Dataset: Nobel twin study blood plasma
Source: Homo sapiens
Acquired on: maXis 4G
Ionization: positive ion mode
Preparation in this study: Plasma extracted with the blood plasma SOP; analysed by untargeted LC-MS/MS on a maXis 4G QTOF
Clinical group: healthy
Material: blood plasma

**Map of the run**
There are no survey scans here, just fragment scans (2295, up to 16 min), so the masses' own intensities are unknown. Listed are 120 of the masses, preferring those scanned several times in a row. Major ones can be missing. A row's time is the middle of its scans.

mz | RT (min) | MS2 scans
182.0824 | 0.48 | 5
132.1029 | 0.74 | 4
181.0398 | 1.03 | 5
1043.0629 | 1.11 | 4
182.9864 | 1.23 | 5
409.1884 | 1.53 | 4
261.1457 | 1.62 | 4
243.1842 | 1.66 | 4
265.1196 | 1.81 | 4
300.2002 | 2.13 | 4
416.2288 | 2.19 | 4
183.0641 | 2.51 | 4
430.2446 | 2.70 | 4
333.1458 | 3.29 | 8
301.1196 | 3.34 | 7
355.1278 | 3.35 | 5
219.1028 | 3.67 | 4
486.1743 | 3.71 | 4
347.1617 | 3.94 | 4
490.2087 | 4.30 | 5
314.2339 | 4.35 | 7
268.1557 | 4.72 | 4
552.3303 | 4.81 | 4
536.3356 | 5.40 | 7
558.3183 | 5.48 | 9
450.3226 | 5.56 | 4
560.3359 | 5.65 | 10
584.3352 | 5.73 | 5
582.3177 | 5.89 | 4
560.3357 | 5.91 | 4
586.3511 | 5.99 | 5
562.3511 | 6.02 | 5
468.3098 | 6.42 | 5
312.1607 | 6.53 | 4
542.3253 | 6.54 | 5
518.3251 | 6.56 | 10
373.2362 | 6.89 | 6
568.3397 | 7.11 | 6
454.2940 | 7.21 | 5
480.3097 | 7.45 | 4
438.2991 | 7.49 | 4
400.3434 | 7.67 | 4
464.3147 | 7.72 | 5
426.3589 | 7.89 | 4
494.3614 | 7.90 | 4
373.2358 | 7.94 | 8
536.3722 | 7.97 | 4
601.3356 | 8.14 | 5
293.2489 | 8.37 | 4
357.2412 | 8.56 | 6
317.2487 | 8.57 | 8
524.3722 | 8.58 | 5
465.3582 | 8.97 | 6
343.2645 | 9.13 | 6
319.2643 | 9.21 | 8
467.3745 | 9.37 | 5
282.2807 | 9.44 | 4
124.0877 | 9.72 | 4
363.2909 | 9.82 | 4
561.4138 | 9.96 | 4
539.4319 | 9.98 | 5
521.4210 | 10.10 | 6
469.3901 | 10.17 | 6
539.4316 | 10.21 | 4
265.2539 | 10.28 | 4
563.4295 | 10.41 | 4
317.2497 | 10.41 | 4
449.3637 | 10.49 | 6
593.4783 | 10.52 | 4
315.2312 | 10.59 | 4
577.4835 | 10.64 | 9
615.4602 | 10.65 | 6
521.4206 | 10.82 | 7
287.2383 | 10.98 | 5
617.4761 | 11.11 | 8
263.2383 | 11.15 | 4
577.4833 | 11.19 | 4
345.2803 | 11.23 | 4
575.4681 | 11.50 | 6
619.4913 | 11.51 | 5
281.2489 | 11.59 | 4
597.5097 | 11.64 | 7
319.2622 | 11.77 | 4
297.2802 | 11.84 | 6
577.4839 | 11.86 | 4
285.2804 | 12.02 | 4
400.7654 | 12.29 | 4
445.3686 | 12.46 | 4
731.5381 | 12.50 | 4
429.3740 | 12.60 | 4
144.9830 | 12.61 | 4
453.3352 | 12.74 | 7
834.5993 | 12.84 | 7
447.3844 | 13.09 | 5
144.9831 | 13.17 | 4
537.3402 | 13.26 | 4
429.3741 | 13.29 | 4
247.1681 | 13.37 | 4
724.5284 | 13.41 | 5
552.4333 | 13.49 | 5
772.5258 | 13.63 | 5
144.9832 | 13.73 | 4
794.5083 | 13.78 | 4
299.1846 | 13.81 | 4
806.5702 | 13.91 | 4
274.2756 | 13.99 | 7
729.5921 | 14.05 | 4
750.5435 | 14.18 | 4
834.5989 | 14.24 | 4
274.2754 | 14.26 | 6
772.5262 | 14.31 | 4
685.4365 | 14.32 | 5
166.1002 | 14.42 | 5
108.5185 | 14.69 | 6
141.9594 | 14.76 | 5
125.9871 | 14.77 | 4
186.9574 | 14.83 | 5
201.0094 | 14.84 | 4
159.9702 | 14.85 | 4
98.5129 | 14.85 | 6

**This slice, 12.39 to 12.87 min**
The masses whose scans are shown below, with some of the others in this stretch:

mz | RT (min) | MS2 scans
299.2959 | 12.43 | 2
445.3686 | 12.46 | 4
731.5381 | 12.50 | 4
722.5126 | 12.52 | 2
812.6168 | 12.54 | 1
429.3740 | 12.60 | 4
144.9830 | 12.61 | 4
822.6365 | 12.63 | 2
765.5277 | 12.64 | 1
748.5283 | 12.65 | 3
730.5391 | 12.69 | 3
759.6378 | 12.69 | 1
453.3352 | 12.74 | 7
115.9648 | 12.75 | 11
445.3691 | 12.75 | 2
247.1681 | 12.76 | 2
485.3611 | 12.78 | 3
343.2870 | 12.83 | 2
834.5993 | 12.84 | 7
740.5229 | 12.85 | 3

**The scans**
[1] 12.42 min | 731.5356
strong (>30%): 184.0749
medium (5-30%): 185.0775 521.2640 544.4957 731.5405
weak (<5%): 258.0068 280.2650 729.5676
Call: Ion formula probably C39H76N2O8P+.
Peaks: m/z 184.0749 C5H15NO4P+; m/z 544.4957 C32H66NO5+; m/z 731.5405 precursor

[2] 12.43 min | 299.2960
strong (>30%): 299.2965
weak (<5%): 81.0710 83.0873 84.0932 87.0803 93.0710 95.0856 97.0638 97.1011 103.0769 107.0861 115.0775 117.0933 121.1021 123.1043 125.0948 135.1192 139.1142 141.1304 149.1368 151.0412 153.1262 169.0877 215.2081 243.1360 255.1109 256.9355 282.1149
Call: C19H39O2+; most likely C19H38O2 as [M+H]+. No structure assigned.

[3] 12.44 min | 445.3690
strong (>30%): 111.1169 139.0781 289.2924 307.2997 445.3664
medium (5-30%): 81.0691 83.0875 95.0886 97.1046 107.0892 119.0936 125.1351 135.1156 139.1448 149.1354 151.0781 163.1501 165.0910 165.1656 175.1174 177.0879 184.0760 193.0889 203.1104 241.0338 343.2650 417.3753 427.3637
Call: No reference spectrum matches. Formula: undetermined. Losses from the precursor: CO to 417.3753. Fragments with one fitting formula: 165.1656 C12H21+, 163.1501 C12H19+, 111.1169 C8H15+.

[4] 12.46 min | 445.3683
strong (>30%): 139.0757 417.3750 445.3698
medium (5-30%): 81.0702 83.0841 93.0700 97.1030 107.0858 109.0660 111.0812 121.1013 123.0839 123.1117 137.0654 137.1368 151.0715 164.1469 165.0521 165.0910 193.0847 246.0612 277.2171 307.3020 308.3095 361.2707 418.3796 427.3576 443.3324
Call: Ion formula probably C29H49O3+.
Peaks: m/z 81.0702 C6H9+; m/z 93.0700 C7H9+; m/z 97.1030 C7H13+; m/z 107.0858 C8H11+; m/z 109.0660 C7H9O+; m/z 111.0812 C7H11O+; m/z 121.1013 C9H13+; m/z 139.0757 C8H11O2+; m/z 165.0910 C10H13O2+; m/z 277.2171 C18H29O2+; m/z 307.3020 C21H39O+; m/z 417.3750 C28H49O2+; m/z 427.3576 C29H47O2+; m/z 445.3698 precursor

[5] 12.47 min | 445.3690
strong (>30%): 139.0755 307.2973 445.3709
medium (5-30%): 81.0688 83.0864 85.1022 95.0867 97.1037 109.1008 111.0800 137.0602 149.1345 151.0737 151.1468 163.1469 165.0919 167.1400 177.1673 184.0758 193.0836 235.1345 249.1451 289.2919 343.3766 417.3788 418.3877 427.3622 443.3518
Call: Ion formula probably C29H49O3+.

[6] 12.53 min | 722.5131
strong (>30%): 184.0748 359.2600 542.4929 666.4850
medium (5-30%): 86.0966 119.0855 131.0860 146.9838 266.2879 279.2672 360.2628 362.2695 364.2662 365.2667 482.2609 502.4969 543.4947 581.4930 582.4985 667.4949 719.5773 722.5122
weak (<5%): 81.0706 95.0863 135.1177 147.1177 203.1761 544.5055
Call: Composition C41H73NO7P+; not identified further. Likely class: Glycerophospholipids.
Peaks: m/z 81.0706 C6H9+; m/z 86.0966 C5H12N+; m/z 95.0863 C7H11+; m/z 119.0855 C9H11+; m/z 131.0860 C10H11+; m/z 135.1177 C10H15+; m/z 146.9838 C4H4O4P+; m/z 184.0748 C5H15NO4P+; m/z 266.2879 C18H36N+; m/z 359.2600 C23H35O3+; m/z 362.2695 C22H36NO3+; m/z 502.4969 C34H64NO+; m/z 666.4850 C38H69NO6P+; m/z 722.5122 precursor

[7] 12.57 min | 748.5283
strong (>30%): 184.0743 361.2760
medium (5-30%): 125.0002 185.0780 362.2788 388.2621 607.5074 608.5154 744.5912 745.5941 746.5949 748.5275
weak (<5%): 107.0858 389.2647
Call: Ion formula probably C43H75NO7P+. Likely class: Glycerophospholipids.
Peaks: m/z 125.0002 C2H6O4P+; m/z 184.0743 C5H15NO4P+; m/z 361.2760 C23H37O3+; m/z 388.2621 C20H39NO4P+; m/z 608.5154 C37H71NO3P+; m/z 748.5275 precursor

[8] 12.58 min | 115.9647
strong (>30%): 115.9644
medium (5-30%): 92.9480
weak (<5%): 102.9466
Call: Reads as inorganic or metal-containing ion. This scan alone may not settle the call.

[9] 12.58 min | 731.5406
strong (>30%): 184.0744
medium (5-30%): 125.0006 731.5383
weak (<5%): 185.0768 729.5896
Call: Ion formula probably C39H76N2O8P+.
Peaks: m/z 125.0006 C2H6O4P+; m/z 184.0744 C5H15NO4P+; m/z 731.5383 precursor

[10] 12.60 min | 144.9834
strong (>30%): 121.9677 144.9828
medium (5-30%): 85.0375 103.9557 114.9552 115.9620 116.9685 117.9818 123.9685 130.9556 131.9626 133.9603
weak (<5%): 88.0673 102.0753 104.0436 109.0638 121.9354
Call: Reads as inorganic or metal-containing ion.

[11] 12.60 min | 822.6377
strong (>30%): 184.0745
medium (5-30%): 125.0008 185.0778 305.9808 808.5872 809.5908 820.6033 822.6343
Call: C48H89NO7P+; most likely C48H88NO7P as [M+H]+. No structure assigned. Likely class: Glycerophospholipids. This scan alone may not settle the call.
Peaks: m/z 125.0008 C2H6O4P+; m/z 184.0745 C5H15NO4P+; m/z 822.6343 precursor

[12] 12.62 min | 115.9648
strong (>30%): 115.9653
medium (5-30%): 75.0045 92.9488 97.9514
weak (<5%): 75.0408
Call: Reads as inorganic or metal-containing ion. This scan alone may not settle the call.

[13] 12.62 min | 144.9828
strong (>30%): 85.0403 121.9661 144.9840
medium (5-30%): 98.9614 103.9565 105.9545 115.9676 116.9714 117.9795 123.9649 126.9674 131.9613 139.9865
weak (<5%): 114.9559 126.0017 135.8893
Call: Reads as inorganic or metal-containing ion.

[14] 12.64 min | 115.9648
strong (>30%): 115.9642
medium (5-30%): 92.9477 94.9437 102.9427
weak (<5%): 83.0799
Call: Reads as inorganic or metal-containing ion. This scan alone may not settle the call.

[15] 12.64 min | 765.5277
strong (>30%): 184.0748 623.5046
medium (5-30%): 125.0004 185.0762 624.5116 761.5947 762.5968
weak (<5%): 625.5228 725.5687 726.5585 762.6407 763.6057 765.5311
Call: Ion formula probably C43H75NO8P+. What was isolated is the M+1 isotope of that ion.

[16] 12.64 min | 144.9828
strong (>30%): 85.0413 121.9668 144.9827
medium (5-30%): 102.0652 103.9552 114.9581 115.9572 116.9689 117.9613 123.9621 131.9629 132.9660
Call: Reads as inorganic or metal-containing ion.

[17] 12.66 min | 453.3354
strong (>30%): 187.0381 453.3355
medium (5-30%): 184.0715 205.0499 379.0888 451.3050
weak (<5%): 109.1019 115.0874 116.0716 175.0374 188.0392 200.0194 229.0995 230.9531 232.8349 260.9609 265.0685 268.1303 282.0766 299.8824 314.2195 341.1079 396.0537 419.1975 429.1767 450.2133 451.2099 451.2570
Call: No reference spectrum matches. Formula: undetermined. Fragments with one fitting formula: 116.0716 C5H10NO2+, 115.0874 C5H11N2O+, 109.1019 C8H13+.

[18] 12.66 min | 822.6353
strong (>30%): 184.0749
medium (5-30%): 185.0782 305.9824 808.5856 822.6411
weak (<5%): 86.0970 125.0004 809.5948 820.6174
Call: Ion formula probably C48H87NO7P+. What was isolated is the M+2 isotope of that ion.

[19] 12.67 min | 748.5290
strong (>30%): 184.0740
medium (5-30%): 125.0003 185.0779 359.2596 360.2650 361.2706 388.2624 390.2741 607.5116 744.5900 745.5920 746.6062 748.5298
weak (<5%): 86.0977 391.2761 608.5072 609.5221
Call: Composition C43H75NO7P+; not identified further. Likely class: Glycerophospholipids. This scan alone may not settle the call.
Peaks: m/z 125.0003 C2H6O4P+; m/z 184.0740 C5H15NO4P+; m/z 359.2596 C23H35O3+; m/z 607.5116 C41H67O3+; m/z 748.5298 precursor

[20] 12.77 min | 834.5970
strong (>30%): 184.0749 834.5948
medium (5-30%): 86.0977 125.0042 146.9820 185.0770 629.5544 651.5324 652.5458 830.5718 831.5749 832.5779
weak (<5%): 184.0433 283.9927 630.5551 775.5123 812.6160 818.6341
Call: C48H85NO8P+; most likely C48H84NO8P as [M+H]+. No structure assigned. Likely class: Glycerophospholipids.
Peaks: m/z 86.0977 C5H12N+; m/z 184.0749 C5H15NO4P+; m/z 629.5544 C41H73O4+

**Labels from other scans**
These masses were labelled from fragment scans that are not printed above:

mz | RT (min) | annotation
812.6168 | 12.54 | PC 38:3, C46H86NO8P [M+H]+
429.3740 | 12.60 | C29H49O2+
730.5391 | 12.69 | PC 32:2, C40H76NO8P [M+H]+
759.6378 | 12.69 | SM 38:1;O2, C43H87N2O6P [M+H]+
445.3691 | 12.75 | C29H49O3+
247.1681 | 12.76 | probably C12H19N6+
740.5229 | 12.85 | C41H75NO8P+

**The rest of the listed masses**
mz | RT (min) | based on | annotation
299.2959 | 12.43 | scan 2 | probably C19H38O2 [M+H]+
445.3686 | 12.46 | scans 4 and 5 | tentatively C29H49O3+
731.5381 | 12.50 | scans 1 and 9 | tentatively C39H76N2O8P+
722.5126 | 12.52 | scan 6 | C41H73NO7P+
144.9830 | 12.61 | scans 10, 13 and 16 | probably an inorganic or metal-containing ion
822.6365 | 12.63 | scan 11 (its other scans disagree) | probably C48H88NO7P [M+H]+
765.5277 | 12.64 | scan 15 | perhaps an isotope peak of C43H75NO8P+
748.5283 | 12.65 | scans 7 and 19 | tentatively C43H75NO7P+
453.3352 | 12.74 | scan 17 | unlabelled
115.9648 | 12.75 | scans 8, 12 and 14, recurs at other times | probably an inorganic or metal-containing ion (perhaps background, or a peak's tail)
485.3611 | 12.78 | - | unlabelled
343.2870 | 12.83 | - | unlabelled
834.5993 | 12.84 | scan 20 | probably C48H84NO8P [M+H]+